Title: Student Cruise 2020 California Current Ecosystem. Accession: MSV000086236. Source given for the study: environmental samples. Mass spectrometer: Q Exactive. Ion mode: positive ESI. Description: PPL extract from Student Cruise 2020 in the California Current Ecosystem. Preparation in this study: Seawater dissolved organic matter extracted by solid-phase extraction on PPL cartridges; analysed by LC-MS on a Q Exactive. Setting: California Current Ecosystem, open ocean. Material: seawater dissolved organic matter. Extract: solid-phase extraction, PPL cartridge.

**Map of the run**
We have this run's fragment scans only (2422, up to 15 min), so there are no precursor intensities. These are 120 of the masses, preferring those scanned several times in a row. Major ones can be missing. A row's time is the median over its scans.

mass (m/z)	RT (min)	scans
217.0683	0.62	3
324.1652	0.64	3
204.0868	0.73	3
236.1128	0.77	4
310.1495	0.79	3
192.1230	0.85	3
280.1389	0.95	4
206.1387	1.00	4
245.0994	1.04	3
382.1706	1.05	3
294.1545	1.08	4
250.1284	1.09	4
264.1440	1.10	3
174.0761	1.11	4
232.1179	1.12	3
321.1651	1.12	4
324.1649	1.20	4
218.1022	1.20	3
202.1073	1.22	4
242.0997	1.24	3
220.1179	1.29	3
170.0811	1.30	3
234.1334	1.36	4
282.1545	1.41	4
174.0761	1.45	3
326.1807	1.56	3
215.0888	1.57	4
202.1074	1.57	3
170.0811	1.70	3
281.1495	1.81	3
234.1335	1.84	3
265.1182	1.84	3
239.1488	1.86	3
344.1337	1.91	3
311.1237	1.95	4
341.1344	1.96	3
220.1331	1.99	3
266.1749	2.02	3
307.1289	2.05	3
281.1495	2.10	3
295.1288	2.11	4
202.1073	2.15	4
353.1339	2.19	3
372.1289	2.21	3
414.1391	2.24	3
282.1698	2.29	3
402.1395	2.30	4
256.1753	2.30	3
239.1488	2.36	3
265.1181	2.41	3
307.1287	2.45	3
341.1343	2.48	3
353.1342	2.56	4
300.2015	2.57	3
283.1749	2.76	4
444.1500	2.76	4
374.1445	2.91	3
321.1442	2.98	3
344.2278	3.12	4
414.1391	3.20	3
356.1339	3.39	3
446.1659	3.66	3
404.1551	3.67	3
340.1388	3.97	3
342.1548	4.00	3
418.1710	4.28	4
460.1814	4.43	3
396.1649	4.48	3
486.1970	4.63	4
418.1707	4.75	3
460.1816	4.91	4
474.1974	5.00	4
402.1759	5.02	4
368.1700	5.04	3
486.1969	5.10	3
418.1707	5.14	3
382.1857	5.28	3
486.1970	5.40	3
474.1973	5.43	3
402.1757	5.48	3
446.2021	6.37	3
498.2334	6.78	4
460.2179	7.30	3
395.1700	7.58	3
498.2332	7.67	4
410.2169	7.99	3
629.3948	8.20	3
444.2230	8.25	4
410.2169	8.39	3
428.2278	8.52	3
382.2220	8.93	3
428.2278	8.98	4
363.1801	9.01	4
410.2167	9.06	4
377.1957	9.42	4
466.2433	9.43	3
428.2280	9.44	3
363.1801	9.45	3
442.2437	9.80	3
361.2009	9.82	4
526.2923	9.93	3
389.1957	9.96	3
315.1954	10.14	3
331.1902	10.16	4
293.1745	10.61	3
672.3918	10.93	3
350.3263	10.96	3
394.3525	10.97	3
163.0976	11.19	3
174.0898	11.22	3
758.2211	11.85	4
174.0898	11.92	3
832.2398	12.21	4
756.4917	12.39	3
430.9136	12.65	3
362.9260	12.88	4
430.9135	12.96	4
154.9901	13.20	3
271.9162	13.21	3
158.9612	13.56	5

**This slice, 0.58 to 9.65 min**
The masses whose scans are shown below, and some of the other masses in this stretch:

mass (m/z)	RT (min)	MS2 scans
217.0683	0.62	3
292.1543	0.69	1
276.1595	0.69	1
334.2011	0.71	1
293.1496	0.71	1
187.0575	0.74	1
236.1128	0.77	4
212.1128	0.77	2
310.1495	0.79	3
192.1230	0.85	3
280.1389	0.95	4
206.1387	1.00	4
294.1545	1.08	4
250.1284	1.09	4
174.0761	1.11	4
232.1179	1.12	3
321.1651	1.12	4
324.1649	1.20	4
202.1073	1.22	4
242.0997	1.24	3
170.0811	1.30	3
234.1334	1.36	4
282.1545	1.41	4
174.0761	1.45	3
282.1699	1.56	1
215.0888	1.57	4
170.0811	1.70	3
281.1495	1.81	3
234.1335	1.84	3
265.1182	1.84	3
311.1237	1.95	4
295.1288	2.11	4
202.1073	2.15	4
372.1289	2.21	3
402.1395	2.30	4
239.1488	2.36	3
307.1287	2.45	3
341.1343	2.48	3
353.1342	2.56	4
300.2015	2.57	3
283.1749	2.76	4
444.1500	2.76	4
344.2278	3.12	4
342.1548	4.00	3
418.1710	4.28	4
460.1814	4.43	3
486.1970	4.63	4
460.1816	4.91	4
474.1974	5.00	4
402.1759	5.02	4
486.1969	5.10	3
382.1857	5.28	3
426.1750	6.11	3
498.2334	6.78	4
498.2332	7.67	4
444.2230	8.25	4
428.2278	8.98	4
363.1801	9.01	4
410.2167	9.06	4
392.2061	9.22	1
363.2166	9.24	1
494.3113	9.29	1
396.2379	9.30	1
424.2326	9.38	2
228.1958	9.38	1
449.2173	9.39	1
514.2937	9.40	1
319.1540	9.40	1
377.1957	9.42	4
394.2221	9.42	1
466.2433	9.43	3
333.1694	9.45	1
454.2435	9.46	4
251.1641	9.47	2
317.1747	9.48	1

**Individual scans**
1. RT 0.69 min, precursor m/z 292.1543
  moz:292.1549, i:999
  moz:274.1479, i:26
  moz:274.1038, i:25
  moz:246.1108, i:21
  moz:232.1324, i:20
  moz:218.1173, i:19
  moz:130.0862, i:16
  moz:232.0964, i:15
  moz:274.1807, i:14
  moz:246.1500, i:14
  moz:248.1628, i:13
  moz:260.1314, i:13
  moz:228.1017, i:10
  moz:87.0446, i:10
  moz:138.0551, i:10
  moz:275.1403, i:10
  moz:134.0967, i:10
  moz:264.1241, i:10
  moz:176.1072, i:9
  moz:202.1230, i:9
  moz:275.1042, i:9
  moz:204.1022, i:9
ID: Assigned product ions: 232.0964 C13H14NO3+, 218.1173 C13H16NO2+, 130.0862 C6H12NO2+. Likely formula C16H21NO4 ([M+H]+, ion C16H22NO4+). Estimated probability 0.79.

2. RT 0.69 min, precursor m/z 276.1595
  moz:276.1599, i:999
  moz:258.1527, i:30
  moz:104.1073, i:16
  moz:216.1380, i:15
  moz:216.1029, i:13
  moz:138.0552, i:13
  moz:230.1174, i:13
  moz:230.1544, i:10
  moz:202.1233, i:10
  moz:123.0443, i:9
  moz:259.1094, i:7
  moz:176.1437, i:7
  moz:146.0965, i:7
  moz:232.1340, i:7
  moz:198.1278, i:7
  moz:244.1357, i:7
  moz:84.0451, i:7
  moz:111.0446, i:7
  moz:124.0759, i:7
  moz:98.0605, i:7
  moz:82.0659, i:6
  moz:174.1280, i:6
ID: Assigned product ions: 230.1544 C15H20NO+, 230.1174 C14H16NO2+, 216.1380 C14H18NO+, 216.1029 C13H14NO2+, 138.0552 C7H8NO2+, 104.1073 C5H14NO+. The ion is C16H22NO3+. Estimated probability 0.98.

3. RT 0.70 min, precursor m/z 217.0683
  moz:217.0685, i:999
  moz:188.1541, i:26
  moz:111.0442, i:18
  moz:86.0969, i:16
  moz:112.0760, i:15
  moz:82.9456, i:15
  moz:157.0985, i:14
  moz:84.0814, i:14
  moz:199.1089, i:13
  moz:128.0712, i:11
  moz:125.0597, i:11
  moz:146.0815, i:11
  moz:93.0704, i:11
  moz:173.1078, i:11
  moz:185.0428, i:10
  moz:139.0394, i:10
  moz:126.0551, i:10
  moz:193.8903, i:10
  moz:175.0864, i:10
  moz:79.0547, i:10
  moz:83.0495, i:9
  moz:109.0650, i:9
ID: Neutral losses: CH4O to 185.0428. Low-mass fragments fit 126.0551 C6H8NO2+, 112.0760 C6H10NO+, 93.0704 C7H9+, 79.0547 C6H7+.

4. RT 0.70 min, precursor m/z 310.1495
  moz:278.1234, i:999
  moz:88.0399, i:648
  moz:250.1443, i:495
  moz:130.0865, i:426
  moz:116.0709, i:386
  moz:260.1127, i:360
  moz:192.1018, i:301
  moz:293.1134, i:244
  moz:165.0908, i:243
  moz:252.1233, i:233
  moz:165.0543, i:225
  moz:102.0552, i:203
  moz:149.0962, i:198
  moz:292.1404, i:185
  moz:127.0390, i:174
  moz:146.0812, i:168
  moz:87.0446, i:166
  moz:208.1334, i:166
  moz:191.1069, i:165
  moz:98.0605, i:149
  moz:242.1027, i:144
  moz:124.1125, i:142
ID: Likely formula C12H23NO8 ([M+H]+, ion C12H24NO8+). This scan alone may not settle the call. Estimated probability 0.91.

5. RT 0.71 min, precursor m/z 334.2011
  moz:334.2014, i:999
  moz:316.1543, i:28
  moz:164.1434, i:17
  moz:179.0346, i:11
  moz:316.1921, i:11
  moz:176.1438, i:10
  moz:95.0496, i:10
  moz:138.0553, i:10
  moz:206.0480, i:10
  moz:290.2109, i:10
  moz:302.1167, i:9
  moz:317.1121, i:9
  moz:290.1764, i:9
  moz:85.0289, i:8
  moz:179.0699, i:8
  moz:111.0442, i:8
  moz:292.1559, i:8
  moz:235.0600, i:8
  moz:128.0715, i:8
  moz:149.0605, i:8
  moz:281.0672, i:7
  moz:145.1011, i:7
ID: Assigned ions: 316.1921 C19H26NO3+, 179.0346 C9H7O4+, 176.1438 C12H18N+, 164.1434 C11H18N+. Ion formula probably C19H28NO4+. Estimated probability 0.81.

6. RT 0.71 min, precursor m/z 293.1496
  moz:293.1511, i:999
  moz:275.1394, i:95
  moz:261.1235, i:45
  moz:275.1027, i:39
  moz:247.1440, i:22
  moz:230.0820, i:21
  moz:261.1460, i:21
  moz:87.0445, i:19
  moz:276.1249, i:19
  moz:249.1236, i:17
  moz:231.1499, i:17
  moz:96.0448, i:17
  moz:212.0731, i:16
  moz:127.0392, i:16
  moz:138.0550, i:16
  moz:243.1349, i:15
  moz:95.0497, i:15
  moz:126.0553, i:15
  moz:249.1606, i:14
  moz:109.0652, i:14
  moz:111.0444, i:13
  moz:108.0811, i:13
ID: The ion is C15H21N2O4+. This scan alone may not settle the call. Estimated probability 0.97.
Ranked candidates for C15H20N2O4 [M+H]+:
  Epiderstatin, CC1CC(C)C(O)=NC1=CC(=O)CC1CC(=O)N=C(O)C1, p=0.13
  not listed, p=0.87

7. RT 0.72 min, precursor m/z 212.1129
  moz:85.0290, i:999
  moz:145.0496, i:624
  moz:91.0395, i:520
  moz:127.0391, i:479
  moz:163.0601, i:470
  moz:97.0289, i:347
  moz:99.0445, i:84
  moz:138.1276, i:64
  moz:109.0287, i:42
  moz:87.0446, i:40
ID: Assigned product ions: 163.0601 C6H11O5+, 145.0496 C6H9O4+, 127.0391 C6H7O3+, 97.0289 C5H5O2+, 91.0395 C3H7O3+, 85.0290 C4H5O2+. Tentatively Methyl beta-galactoside, COC1OC(CO)C(O)C(O)C1O or a related isomer (C7H14O6, [M+NH4]+). Estimated probability 0.51. Likely class: Organooxygen compounds.

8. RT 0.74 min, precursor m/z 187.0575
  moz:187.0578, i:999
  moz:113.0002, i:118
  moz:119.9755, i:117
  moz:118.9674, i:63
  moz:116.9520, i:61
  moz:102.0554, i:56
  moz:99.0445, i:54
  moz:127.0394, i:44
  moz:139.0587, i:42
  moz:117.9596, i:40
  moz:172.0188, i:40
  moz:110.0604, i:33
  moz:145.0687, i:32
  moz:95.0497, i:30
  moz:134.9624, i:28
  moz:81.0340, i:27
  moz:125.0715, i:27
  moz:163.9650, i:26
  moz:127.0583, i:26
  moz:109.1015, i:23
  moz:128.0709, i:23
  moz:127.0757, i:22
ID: Peaks explained: 127.0394 C6H7O3+, 99.0445 C5H7O2+. Likely formula C6H12O5 ([M+Na]+, ion C6H12NaO5+).

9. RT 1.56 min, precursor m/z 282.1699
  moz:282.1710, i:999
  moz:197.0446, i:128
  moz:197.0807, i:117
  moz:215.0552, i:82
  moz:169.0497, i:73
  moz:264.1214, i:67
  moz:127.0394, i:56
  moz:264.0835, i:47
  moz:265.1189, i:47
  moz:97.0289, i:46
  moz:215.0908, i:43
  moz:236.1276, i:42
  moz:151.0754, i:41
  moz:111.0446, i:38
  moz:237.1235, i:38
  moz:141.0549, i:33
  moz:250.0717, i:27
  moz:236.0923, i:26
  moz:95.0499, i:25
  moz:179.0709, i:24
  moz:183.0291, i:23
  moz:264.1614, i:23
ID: Assigned product ions: 197.0807 C10H13O4+, 169.0497 C8H9O4+, 127.0394 C6H7O3+, 97.0289 C5H5O2+. Ion formula probably C15H24NO4+. Estimated probability 0.52.

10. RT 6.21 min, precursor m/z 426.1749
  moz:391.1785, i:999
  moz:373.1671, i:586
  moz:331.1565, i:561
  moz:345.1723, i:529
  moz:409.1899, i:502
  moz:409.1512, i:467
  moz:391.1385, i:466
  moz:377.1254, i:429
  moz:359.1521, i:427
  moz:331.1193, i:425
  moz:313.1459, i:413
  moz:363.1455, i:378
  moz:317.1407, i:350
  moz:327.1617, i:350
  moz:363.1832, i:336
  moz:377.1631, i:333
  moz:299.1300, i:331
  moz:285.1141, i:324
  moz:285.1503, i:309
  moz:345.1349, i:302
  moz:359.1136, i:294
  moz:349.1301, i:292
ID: Ion formula probably C20H28NO9+. This ion alone may not settle the call.

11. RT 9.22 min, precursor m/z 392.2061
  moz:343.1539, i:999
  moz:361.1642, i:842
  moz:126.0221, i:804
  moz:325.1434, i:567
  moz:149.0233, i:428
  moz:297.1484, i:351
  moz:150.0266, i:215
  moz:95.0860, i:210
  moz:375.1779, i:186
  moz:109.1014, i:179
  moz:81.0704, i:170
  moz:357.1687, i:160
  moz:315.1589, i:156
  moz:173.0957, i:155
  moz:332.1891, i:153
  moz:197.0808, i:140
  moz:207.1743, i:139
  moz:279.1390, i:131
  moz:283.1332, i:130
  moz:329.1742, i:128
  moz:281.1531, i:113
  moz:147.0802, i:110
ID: Assigned ions: 361.1642 C20H25O6+, 343.1539 C20H23O5+, 325.1434 C20H21O4+. Likely formula C21H26O6 ([M+NH4]+, ion C21H30NO6+). Estimated probability 0.96.

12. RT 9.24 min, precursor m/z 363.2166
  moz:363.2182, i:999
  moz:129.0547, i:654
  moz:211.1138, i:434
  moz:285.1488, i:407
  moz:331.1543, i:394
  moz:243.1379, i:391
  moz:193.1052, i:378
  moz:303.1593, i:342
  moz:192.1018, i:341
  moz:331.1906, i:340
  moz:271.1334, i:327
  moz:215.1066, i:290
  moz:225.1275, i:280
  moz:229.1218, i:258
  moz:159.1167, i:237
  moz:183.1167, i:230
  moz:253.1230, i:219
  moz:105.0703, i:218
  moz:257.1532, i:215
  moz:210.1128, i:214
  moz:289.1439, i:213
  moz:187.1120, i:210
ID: Assigned product ions: 285.1488 C18H21O3+, 129.0547 C6H9O3+. The ion is C21H31O5+. Estimated probability 1.00.

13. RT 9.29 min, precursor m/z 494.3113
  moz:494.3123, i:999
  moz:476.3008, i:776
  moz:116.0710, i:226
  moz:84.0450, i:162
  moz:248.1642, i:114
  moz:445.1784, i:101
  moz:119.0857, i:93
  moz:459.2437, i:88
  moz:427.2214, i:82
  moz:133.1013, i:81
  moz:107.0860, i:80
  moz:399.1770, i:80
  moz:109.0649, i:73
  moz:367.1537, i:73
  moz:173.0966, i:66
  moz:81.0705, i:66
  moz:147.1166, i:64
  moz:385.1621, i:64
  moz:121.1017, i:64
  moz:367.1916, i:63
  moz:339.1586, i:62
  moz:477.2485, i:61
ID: Peaks explained: 476.3008 C27H42NO6+, 248.1642 C15H22NO2+, 116.0710 C5H10NO2+, 84.0450 C4H6NO+. The ion is C27H44NO7+. Estimated probability 1.00.

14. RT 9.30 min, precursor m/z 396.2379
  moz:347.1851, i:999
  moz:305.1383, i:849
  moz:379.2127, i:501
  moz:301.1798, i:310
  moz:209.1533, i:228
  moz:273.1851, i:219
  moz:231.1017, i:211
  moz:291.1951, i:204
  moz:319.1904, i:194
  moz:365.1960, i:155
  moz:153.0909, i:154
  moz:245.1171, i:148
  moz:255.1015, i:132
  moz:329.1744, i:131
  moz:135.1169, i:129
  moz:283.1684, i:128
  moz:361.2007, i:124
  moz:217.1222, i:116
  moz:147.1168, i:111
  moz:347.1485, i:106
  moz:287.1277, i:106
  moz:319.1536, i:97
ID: Assigned ions: 379.2127 C21H31O6+, 347.1851 C20H27O5+, 301.1798 C19H25O3+, 291.1951 C18H27O3+, 273.1851 C18H25O2+, 209.1533 C13H21O2+. Likely formula C21H30O6 ([M+NH4]+, ion C21H34NO6+). Estimated probability 1.00.

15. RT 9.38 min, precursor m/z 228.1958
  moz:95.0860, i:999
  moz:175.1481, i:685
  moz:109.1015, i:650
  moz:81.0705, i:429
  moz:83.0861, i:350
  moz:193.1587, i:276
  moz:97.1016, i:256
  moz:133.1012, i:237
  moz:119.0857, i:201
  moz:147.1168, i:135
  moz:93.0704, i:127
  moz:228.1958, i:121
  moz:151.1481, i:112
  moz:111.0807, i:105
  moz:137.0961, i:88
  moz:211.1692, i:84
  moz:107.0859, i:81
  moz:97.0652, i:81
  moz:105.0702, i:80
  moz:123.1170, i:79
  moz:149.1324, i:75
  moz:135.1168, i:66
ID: Fragments: 193.1587 C13H21O+, 175.1481 C13H19+, 109.1015 C8H13+, 95.0860 C7H11+, 83.0861 C6H11+, 81.0705 C6H9+. The ion is C13H26NO2+. Estimated probability 1.00. Likely class: Fatty Acyls.

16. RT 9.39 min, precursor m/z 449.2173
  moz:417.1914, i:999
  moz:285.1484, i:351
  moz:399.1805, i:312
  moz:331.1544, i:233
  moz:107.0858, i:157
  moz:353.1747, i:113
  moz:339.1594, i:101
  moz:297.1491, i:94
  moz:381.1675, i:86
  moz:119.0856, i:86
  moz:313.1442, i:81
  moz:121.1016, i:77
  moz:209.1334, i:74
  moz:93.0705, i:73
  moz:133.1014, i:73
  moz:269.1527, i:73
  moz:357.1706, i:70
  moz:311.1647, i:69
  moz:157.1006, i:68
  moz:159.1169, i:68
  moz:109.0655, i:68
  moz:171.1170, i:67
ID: Peaks explained: 417.1914 C23H29O7+, 399.1805 C23H27O6+, 331.1544 C19H23O5+, 285.1484 C18H21O3+. Likely formula C24H32O8 ([M+H]+, ion C24H33O8+). Estimated probability 0.93.

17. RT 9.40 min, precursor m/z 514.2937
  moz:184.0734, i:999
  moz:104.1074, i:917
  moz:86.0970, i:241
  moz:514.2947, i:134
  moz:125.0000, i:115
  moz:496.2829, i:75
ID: Assigned ions: 184.0734 C5H15NO4P+, 104.1074 C5H14NO+, 86.0970 C5H12N+. LPC 18:5, C26H44NO7P, [M+H]+; lysophosphatidylcholine by its class-specific fragments.

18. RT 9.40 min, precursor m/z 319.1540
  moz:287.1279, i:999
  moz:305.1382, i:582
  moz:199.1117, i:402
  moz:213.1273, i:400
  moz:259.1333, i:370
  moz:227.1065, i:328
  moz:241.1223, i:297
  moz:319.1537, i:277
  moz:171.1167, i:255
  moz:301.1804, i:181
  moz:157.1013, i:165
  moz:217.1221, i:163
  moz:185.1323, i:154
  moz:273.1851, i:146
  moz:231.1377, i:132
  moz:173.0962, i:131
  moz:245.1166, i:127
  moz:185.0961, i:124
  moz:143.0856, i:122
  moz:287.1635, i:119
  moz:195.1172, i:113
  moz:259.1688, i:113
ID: Assigned ions: 305.1382 C17H21O5+, 287.1279 C17H19O4+, 213.1273 C15H17O+, 199.1117 C14H15O+. The ion is C18H23O5+. Estimated probability 1.00.

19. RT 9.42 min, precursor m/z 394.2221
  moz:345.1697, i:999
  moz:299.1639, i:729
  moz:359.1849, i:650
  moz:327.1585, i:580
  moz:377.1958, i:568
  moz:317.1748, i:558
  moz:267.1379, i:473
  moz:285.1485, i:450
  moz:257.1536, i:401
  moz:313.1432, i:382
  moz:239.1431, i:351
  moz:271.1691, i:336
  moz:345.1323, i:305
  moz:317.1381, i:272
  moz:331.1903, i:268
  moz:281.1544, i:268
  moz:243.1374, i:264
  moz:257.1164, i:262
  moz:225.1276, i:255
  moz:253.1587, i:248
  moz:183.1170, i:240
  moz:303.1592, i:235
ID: Fragments: 345.1697 C20H25O5+, 299.1639 C19H23O3+. Likely formula C21H28O6 ([M+NH4]+, ion C21H32NO6+). Estimated probability 0.99.

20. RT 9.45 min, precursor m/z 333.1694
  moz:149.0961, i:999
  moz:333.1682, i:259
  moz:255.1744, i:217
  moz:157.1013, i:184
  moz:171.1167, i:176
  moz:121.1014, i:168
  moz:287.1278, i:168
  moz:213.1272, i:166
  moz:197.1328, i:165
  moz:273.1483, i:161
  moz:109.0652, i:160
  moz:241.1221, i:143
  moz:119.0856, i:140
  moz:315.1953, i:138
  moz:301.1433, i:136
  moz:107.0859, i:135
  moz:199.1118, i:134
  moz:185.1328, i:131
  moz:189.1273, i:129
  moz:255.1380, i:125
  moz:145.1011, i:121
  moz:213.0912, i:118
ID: Assigned ions: 287.1278 C17H19O4+, 255.1744 C18H23O+, 171.1167 C13H15+, 157.1013 C12H13+, 149.0961 C10H13O+, 121.1014 C9H13+. The ion is C19H25O5+. Estimated probability 1.00.

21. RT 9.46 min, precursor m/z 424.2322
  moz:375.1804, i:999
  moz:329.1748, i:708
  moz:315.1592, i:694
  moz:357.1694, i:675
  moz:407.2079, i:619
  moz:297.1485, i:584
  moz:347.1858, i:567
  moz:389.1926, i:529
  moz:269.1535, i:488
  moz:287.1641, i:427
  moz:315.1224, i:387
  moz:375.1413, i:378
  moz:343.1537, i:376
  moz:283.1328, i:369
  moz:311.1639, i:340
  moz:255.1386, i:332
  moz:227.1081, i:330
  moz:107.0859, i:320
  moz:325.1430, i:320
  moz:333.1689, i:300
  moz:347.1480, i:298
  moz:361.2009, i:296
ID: Assigned ions: 375.1804 C21H27O6+, 329.1748 C20H25O4+, 315.1592 C19H23O4+. Likely formula C22H30O7 ([M+NH4]+, ion C22H34NO7+). Estimated probability 0.93.

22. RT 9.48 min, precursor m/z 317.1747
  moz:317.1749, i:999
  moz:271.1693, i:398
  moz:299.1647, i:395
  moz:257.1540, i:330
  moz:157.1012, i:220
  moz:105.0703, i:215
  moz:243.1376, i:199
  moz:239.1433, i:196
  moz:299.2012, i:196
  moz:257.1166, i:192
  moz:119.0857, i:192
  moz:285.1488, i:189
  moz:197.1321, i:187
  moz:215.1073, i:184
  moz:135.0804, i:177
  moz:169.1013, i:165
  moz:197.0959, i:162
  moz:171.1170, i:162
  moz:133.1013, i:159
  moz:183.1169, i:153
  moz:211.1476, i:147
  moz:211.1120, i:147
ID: Fragment formulas: 299.1647 C19H23O3+, 271.1693 C18H23O2+. The ion is C19H25O4+. Estimated probability 1.00.

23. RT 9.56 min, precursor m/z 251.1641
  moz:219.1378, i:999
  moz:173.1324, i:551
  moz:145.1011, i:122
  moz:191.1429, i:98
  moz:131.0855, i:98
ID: Assigned ions: 219.1378 C14H19O2+, 173.1324 C13H17+, 145.1011 C11H13+. The ion is C15H23O3+. Estimated probability 1.00.

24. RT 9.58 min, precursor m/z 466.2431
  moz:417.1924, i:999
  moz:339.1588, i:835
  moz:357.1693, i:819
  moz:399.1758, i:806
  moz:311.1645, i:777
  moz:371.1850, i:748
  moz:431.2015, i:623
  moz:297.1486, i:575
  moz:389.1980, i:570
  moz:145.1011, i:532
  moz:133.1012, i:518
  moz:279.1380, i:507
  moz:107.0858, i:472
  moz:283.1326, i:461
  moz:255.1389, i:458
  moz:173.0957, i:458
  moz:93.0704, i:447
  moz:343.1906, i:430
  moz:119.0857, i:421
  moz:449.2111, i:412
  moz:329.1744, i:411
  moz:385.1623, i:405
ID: Comes out with scan 16, and the two masses fit one molecule, C24H32O8, as [M+H]+ there and [M+NH4]+ here. That would make the ion C24H36NO8+.

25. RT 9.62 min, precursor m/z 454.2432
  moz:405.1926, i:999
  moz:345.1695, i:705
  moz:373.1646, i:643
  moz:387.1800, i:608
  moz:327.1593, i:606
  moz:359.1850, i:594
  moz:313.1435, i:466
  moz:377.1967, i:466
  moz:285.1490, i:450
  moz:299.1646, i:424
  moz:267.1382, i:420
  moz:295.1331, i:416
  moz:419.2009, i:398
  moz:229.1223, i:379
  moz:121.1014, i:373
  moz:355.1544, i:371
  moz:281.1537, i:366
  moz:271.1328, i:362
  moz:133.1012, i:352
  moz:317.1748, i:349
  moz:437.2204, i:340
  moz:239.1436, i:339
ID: Fragment formulas: 405.1926 C22H29O7+, 387.1800 C22H27O6+, 373.1646 C21H25O6+, 345.1695 C20H25O5+. Likely formula C23H32O8 ([M+NH4]+, ion C23H36NO8+). Estimated probability 0.97.

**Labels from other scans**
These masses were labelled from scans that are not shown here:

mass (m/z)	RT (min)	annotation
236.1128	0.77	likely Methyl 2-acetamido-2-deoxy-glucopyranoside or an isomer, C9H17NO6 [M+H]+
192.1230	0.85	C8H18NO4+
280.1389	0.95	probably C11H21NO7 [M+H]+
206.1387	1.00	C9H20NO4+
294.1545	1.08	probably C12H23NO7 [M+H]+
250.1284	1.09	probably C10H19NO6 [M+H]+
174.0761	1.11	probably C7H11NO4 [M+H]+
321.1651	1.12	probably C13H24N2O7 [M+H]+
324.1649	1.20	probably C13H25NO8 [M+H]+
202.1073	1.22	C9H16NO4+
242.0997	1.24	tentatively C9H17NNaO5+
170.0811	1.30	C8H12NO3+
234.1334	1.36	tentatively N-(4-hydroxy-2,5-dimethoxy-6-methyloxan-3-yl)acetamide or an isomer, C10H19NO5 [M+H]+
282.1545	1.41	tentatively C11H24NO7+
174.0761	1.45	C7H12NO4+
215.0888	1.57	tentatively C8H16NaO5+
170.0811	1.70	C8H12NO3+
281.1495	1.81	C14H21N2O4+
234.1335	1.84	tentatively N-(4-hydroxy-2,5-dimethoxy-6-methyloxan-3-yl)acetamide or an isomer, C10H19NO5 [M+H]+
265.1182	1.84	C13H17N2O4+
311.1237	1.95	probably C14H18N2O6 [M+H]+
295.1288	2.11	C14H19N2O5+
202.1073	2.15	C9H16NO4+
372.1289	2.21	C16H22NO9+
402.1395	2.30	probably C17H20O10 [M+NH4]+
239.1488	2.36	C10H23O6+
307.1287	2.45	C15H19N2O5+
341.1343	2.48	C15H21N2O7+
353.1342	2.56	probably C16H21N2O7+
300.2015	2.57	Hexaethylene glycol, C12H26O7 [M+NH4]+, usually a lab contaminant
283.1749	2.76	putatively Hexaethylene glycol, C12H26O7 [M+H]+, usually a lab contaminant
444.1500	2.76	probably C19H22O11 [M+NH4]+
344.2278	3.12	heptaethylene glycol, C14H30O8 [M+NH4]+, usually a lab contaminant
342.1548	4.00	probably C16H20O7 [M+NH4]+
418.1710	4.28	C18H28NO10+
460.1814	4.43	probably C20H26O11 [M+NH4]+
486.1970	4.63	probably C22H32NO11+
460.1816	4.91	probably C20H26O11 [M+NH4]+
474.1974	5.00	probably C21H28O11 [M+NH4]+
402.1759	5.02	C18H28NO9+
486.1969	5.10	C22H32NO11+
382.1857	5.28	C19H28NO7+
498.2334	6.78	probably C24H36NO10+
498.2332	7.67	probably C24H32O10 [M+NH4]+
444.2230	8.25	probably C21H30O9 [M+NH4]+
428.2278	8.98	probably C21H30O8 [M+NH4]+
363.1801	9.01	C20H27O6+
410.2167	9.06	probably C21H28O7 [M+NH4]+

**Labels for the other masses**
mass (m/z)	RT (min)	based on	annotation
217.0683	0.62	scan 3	unassigned
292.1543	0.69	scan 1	probably C16H21NO4 [M+H]+
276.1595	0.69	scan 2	C16H22NO3+
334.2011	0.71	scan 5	tentatively C19H28NO4+
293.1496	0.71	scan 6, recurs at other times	probably C15H21N2O4+ (perhaps background, or a peak's tail)
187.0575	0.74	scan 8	probably C6H12O5 [M+Na]+
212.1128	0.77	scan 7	tentatively Methyl beta-galactoside or an isomer, C7H14O6 [M+NH4]+
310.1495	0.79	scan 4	probably C12H23NO8 [M+H]+
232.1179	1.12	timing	probably [M+H-H2O]+ of the molecule that gives 250.1284 (C10H19NO6)
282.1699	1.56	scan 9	tentatively C15H24NO4+
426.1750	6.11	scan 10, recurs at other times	tentatively C20H28NO9+ (perhaps background, or a peak's tail)
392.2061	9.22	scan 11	probably C21H26O6 [M+NH4]+
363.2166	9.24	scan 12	C21H31O5+
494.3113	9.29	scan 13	C27H44NO7+
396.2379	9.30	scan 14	probably C21H30O6 [M+NH4]+
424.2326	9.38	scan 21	probably C22H30O7 [M+NH4]+
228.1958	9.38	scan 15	C13H26NO2+
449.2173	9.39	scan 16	probably C24H32O8 [M+H]+
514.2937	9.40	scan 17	LPC 18:5, C26H44NO7P [M+H]+
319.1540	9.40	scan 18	C18H23O5+
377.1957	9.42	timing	probably [M+H]+ of the molecule that gives 394.2221 (C21H28O6)
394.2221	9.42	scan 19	probably C21H28O6 [M+NH4]+
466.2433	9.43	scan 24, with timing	probably [M+NH4]+ of the molecule that gives 449.2173 (C24H32O8)
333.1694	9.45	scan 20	C19H25O5+
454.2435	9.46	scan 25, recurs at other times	probably C23H32O8 [M+NH4]+ (perhaps background, or a peak's tail)
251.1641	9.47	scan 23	C15H23O3+
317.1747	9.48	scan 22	C19H25O4+

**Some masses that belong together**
- At 1.09 min, 2 masses probably come from one molecule, C10H19NO6: 250.1284 [M+H]+ and 232.1179 [M+H-H2O]+.
- At 9.39 min, 2 masses probably come from one molecule, C24H32O8: 449.2173 [M+H]+ and 466.2433 [M+NH4]+.
- At 9.42 min, 2 masses probably come from one molecule, C21H28O6: 394.2221 [M+NH4]+ and 377.1957 [M+H]+.